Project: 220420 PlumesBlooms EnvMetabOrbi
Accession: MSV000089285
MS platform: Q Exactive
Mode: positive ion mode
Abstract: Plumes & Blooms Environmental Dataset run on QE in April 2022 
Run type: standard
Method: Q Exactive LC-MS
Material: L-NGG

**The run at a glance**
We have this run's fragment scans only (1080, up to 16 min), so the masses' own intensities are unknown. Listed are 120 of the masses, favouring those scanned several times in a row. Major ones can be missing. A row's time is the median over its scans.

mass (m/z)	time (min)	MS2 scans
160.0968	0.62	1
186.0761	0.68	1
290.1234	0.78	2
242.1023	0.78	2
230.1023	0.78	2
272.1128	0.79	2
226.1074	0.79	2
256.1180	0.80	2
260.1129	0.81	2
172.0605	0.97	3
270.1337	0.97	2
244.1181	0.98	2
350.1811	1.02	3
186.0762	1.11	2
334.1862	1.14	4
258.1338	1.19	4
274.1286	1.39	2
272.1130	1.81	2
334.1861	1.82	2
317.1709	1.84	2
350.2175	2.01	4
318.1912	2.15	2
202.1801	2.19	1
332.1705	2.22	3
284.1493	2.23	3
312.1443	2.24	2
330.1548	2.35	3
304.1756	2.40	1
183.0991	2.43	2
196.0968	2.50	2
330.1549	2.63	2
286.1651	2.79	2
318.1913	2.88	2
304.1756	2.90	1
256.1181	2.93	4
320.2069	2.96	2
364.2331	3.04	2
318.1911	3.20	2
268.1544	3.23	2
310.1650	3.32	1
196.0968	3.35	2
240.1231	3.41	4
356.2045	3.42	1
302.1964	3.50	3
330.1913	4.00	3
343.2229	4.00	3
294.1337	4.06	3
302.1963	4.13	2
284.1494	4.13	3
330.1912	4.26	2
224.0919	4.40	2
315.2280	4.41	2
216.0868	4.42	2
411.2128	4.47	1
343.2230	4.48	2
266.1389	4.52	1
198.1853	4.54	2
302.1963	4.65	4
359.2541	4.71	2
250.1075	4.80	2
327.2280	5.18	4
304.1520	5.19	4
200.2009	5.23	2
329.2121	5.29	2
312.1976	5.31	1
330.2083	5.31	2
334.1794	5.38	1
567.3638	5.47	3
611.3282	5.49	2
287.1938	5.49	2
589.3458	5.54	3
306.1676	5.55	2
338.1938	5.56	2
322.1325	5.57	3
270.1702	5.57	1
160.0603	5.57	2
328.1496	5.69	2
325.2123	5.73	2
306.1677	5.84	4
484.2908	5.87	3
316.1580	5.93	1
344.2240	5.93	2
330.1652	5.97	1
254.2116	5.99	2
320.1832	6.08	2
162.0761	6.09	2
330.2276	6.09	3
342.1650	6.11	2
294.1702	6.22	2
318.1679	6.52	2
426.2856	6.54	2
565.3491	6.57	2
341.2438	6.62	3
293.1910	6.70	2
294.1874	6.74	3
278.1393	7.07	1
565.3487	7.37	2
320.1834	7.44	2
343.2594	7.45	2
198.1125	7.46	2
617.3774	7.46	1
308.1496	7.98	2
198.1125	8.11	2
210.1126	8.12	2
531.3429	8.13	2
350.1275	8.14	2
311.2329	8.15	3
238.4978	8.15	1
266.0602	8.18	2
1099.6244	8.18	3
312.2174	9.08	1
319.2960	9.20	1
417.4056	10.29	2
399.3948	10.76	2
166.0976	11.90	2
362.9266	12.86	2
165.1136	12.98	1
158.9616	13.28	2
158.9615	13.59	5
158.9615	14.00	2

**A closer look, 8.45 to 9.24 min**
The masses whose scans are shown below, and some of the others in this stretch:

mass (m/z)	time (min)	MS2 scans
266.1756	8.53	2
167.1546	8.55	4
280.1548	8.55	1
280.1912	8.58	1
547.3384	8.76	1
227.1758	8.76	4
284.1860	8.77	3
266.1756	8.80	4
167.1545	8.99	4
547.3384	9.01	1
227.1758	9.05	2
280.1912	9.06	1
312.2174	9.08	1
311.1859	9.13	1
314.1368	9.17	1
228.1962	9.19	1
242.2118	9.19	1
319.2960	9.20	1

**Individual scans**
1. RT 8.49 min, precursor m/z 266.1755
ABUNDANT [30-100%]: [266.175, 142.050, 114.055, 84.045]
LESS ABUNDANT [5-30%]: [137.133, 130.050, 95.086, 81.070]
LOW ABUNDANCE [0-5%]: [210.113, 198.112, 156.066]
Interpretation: The ion is C15H24NO3+. Confidence 1.00.
Assigned peaks: m/z 81.070 C6H9+; m/z 84.045 C4H6NO+; m/z 95.086 C7H11+; m/z 114.055 C5H8NO2+; m/z 137.133 C10H17+; m/z 156.066 C7H10NO3+; m/z 198.112 C10H16NO3+ loss of C5H8; m/z 210.113 C11H16NO3+ loss of C4H8; m/z 266.175 C15H24NO3+ (precursor)

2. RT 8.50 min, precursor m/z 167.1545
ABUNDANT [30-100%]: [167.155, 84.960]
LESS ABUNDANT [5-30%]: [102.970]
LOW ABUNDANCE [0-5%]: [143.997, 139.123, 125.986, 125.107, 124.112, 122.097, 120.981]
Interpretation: Ion formula probably C10H19N2+. This spectrum alone may not be enough to confirm it.

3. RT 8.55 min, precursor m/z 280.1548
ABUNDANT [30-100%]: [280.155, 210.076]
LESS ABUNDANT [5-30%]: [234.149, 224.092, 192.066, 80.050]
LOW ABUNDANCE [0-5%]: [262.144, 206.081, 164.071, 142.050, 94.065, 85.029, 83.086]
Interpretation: The ion is C15H22NO4+. Confidence 0.99. Class: Carboxylic acids and derivatives.
Assigned peaks: m/z 80.050 C5H6N+; m/z 85.029 C4H5O2+; m/z 164.071 C9H10NO2+; m/z 192.066 C10H10NO3+ loss of C5H12O; m/z 210.076 C10H12NO4+ loss of C5H10; m/z 224.092 C11H14NO4+ loss of C4H8; m/z 234.149 C14H20NO2+ loss of CH2O2; m/z 262.144 C15H20NO3+ loss of H2O; m/z 280.155 C15H22NO4+ (precursor)

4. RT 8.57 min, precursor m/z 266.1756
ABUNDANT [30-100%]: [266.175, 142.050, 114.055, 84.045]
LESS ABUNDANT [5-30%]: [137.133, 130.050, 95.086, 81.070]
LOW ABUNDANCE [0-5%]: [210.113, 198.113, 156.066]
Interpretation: The ion is C15H24NO3+. Confidence 1.00.
Assigned peaks: m/z 81.070 C6H9+; m/z 84.045 C4H6NO+; m/z 95.086 C7H11+; m/z 114.055 C5H8NO2+; m/z 137.133 C10H17+; m/z 156.066 C7H10NO3+; m/z 198.113 C10H16NO3+ loss of C5H8; m/z 266.175 C15H24NO3+ (precursor)

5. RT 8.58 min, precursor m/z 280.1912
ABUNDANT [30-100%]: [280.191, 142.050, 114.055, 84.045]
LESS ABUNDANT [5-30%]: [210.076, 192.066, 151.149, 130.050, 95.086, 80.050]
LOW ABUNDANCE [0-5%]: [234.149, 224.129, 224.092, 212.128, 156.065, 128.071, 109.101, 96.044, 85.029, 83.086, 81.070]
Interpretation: Ion C16H26NO3+, likely [M+H]+ of C16H25NO3; structure open. Confidence 0.73.
Assigned peaks: m/z 80.050 C5H6N+; m/z 84.045 C4H6NO+; m/z 95.086 C7H11+; m/z 114.055 C5H8NO2+; m/z 151.149 C11H19+; m/z 280.191 C16H26NO3+ (precursor)
Possible structures for C16H25NO3 [M+H]+ (probability): 12% CC(C)=CCCC(C)=CCCN1C(=O)CCC1C(=O)O (in silico); 88% something else

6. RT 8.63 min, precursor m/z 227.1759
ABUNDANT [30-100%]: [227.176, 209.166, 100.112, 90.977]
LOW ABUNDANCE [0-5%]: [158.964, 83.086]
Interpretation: Ion C12H23N2O2+, likely [M+H]+ of C12H22N2O2; structure open. Confidence 0.85.
Assigned peaks: m/z 100.112 C6H14N+; m/z 209.166 C12H21N2O+ loss of H2O; m/z 227.176 C12H23N2O2+ (precursor)
Possible structures for C12H22N2O2 [M+H]+ (probability): 60% 1,8-diazacyclotetradecane-2,7-dione, O=C1CCCCC(=O)NCCCCCCN1; 40% something else

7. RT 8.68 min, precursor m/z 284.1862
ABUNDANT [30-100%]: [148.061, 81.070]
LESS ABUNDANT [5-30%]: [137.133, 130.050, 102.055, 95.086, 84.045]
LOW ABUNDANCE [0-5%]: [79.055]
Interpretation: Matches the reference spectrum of N-geranyl-L-glutamic acid. Formula C15H26NO4, ion [M]+, structure O=C(O)C(CCC(=O)O)[NH2+]CC=C(C)CCC=C(C)C. Belongs to Carboxylic acids and derivatives.
Assigned peaks: m/z 79.055 C6H7+; m/z 81.070 C6H9+; m/z 84.045 C4H6NO+; m/z 95.086 C7H11+; m/z 102.055 C4H8NO2+; m/z 137.133 C10H17+ (piece *CC=C(C)CCC=C(C)C); m/z 148.061 C5H10NO4+

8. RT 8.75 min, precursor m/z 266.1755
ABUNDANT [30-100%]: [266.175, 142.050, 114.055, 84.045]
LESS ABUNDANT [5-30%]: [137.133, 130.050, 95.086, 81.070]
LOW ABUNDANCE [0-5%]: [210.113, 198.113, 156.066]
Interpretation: The ion is C15H24NO3+. Confidence 1.00.
Assigned peaks: m/z 81.070 C6H9+; m/z 84.045 C4H6NO+; m/z 95.086 C7H11+; m/z 114.055 C5H8NO2+; m/z 137.133 C10H17+; m/z 156.066 C7H10NO3+; m/z 198.113 C10H16NO3+ loss of C5H8; m/z 210.113 C11H16NO3+ loss of C4H8; m/z 266.175 C15H24NO3+ (precursor)

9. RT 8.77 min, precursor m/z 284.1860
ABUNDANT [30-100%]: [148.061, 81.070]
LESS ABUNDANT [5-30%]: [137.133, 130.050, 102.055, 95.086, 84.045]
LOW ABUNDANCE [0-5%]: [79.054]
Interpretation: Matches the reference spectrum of N-geranyl-L-glutamic acid. Formula C15H26NO4, ion [M]+, structure O=C(O)CCC([NH2+]CC=C(C)CCC=C(C)C)C(=O)O. Class: Organic acids and derivatives / Carboxylic acids and derivatives.
Assigned peaks: m/z 79.054 C6H7+; m/z 81.070 C6H9+; m/z 84.045 C4H6NO+; m/z 95.086 C7H11+; m/z 102.055 C4H8NO2+; m/z 137.133 C10H17+ (piece *CC=C(C)CCC=C(C)C); m/z 148.061 C5H10NO4+

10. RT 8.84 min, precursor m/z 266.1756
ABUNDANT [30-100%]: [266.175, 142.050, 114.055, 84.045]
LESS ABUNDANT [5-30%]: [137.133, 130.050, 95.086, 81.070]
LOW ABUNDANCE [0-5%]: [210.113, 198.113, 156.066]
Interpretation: The ion is C15H24NO3+. Confidence 1.00.
Assigned peaks: m/z 81.070 C6H9+; m/z 84.045 C4H6NO+; m/z 95.086 C7H11+; m/z 114.055 C5H8NO2+; m/z 137.133 C10H17+; m/z 156.066 C7H10NO3+; m/z 198.113 C10H16NO3+ loss of C5H8; m/z 266.175 C15H24NO3+ (precursor)

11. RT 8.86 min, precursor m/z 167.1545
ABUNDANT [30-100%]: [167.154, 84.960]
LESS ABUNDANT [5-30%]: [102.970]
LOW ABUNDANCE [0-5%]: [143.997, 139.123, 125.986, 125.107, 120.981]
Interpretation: Ion formula probably C10H19N2+. This spectrum alone may not be enough to confirm it.

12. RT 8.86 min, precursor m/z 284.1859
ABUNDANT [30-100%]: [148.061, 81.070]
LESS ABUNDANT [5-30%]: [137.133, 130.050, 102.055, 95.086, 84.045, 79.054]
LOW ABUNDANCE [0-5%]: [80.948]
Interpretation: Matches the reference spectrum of N-geranyl-L-glutamic acid. Formula C15H26NO4, ion [M]+, structure CC(C)=CCCC(C)=CC[NH2+]C(CCC(=O)O)C(=O)O.
Assigned peaks: m/z 79.054 C6H7+; m/z 81.070 C6H9+; m/z 84.045 C4H6NO+; m/z 95.086 C7H11+; m/z 102.055 C4H8NO2+; m/z 137.133 C10H17+ (piece *CC=C(C)CCC=C(C)C); m/z 148.061 C5H10NO4+

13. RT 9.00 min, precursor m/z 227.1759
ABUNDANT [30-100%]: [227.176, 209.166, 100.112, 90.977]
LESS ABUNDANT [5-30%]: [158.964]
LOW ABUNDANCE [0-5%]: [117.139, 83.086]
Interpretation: Ion C12H23N2O2+, likely [M+H]+ of C12H22N2O2; structure open. Confidence 0.85.
Assigned peaks: m/z 100.112 C6H14N+; m/z 209.166 C12H21N2O+ loss of H2O; m/z 227.176 C12H23N2O2+ (precursor)
Possible structures for C12H22N2O2 [M+H]+ (probability): 60% 1,8-diazacyclotetradecane-2,7-dione, O=C1CCCCC(=O)NCCCCCCN1; 40% something else

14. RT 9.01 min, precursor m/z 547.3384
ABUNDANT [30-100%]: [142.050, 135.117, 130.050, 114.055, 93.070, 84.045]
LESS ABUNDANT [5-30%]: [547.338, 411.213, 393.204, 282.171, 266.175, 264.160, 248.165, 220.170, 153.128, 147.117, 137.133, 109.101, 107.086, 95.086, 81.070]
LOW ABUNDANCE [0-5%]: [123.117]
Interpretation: Ion C30H47N2O7+, likely [M+H]+ of C30H46N2O7; structure open. Confidence 0.81.
Assigned peaks: m/z 81.070 C6H9+; m/z 84.045 C4H6NO+; m/z 93.070 C7H9+; m/z 95.086 C7H11+; m/z 107.086 C8H11+; m/z 109.101 C8H13+; m/z 114.055 C5H8NO2+; m/z 123.117 C9H15+; m/z 135.117 C10H15+; m/z 137.133 C10H17+; m/z 147.117 C11H15+; m/z 153.128 C10H17O+; m/z 220.170 C14H22NO+; m/z 248.165 C15H22NO2+; m/z 264.160 C15H22NO3+; m/z 266.175 C15H24NO3+; m/z 282.171 C15H24NO4+; m/z 393.204 C20H29N2O6+; m/z 411.213 C20H31N2O7+; m/z 547.338 C30H47N2O7+ (precursor)

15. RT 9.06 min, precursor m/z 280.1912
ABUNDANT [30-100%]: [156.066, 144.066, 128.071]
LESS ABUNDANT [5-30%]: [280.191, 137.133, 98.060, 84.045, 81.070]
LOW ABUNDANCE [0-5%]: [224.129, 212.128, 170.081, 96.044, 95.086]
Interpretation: The ion is C16H26NO3+. Confidence 1.00.
Assigned peaks: m/z 81.070 C6H9+; m/z 84.045 C4H6NO+; m/z 95.086 C7H11+; m/z 98.060 C5H8NO+; m/z 128.071 C6H10NO2+; m/z 137.133 C10H17+; m/z 144.066 C6H10NO3+; m/z 156.066 C7H10NO3+; m/z 280.191 C16H26NO3+ (precursor)

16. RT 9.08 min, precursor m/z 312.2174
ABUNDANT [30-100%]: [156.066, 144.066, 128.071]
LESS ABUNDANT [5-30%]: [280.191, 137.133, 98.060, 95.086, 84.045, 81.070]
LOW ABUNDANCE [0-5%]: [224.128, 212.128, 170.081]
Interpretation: Ion formula probably C17H30NO4+. Confidence 0.84.
Assigned peaks: m/z 81.070 C6H9+; m/z 84.045 C4H6NO+; m/z 95.086 C7H11+; m/z 98.060 C5H8NO+; m/z 128.071 C6H10NO2+; m/z 137.133 C10H17+; m/z 144.066 C6H10NO3+; m/z 156.066 C7H10NO3+; m/z 170.081 C8H12NO3+; m/z 280.191 C16H26NO3+ loss of CH4O

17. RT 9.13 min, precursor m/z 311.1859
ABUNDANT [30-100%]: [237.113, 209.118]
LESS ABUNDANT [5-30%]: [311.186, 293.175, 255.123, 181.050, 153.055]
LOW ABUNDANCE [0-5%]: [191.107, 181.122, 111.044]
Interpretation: Ion C17H27O5+, likely [M+H]+ of C17H26O5; structure open. Confidence 0.83.
Assigned peaks: m/z 153.055 C8H9O3+; m/z 181.050 C9H9O4+; m/z 191.107 C12H15O2+; m/z 209.118 C12H17O3+; m/z 237.113 C13H17O4+ loss of C4H10O; m/z 255.123 C13H19O5+ loss of C4H8; m/z 293.175 C17H25O4+ loss of H2O; m/z 311.186 C17H27O5+ (precursor)

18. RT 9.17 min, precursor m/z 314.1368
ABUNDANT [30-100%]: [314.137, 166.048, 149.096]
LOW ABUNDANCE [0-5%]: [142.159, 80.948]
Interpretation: Ion C16H21NNaO4+, likely [M+Na]+ of C16H21NO4; structure open. Confidence 0.79.
Assigned peaks: m/z 149.096 C10H13O+; m/z 166.048 C6H9NNaO3+; m/z 314.137 C16H21NNaO4+ (precursor)
Possible structures for C16H21NO4 [M+Na]+ (probability): 19% CCC(NC(=O)C(C)=C(C)C(=O)O)c1ccc(OC)cc1; 5% CCOc1ccc(C(C)NC(=O)C(C)=C(C)C(=O)O)cc1; 76% something else

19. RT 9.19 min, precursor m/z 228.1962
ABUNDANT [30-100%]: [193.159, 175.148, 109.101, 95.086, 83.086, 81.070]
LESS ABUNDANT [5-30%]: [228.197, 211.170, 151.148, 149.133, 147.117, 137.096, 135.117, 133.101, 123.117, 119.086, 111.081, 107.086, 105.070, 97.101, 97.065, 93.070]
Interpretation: The ion is C13H26NO2+. Confidence 1.00. Class: Fatty Acyls.
Assigned peaks: m/z 81.070 C6H9+; m/z 83.086 C6H11+; m/z 93.070 C7H9+; m/z 95.086 C7H11+; m/z 97.065 C6H9O+; m/z 97.101 C7H13+; m/z 105.070 C8H9+; m/z 107.086 C8H11+; m/z 109.101 C8H13+; m/z 111.081 C7H11O+; m/z 119.086 C9H11+; m/z 123.117 C9H15+; m/z 133.101 C10H13+; m/z 135.117 C10H15+; m/z 147.117 C11H15+; m/z 149.133 C11H17+; m/z 151.148 C11H19+ loss of C2H7NO2; m/z 175.148 C13H19+ loss of 2 H2O + NH3; m/z 193.159 C13H21O+ loss of H2O + NH3; m/z 211.170 C13H23O2+ loss of NH3; m/z 228.197 C13H26NO2+ (precursor)

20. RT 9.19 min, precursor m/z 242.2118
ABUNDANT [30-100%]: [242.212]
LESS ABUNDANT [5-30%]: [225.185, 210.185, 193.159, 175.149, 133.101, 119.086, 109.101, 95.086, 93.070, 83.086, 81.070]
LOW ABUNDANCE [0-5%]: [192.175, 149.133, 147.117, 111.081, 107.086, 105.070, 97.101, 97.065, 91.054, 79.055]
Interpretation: The ion is C14H28NO2+. Confidence 1.00.
Assigned peaks: m/z 79.055 C6H7+; m/z 81.070 C6H9+; m/z 83.086 C6H11+; m/z 91.054 C7H7+; m/z 93.070 C7H9+; m/z 95.086 C7H11+; m/z 97.065 C6H9O+; m/z 97.101 C7H13+; m/z 105.070 C8H9+; m/z 107.086 C8H11+; m/z 109.101 C8H13+; m/z 111.081 C7H11O+; m/z 119.086 C9H11+; m/z 133.101 C10H13+; m/z 147.117 C11H15+; m/z 149.133 C11H17+; m/z 175.149 C13H19+; m/z 192.175 C13H22N+; m/z 193.159 C13H21O+; m/z 210.185 C13H24NO+ loss of CH4O; m/z 225.185 C14H25O2+ loss of NH3; m/z 242.212 C14H28NO2+ (precursor)

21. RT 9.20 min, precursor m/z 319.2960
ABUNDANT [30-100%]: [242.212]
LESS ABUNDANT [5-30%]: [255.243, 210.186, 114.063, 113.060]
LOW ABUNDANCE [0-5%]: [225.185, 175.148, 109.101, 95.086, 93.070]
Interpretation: Fragments with one fitting formula: 113.060 C6H9O2+. Tentative formulas, best first: C17H39N2O3+, score 0.28. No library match.

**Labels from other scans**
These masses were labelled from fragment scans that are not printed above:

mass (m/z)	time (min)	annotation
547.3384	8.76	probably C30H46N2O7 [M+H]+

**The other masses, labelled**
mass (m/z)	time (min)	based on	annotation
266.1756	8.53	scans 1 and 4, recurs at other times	C15H24NO3+ (perhaps background, or a peak's tail)
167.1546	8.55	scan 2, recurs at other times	tentatively C10H19N2+ (perhaps background, or a peak's tail)
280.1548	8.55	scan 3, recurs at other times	C15H22NO4+ (perhaps background, or a peak's tail)
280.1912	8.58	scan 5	probably C16H25NO3 [M+H]+
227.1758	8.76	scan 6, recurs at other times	probably C12H22N2O2 [M+H]+ (perhaps background, or a peak's tail)
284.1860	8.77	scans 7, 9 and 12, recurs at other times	putatively N-geranyl-L-glutamic acid, C15H26NO4 [M]+ (perhaps background, or a peak's tail)
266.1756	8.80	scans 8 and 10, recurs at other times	C15H24NO3+ (perhaps background, or a peak's tail)
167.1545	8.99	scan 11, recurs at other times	tentatively C10H19N2+ (perhaps background, or a peak's tail)
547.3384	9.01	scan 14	probably C30H46N2O7 [M+H]+
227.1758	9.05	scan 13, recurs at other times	probably C12H22N2O2 [M+H]+ (perhaps background, or a peak's tail)
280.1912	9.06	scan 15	C16H26NO3+
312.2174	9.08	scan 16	tentatively C17H30NO4+
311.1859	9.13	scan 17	probably C17H26O5 [M+H]+
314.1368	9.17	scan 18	probably C16H21NO4 [M+Na]+
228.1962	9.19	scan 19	C13H26NO2+
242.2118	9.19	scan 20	C14H28NO2+
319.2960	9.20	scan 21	unlabelled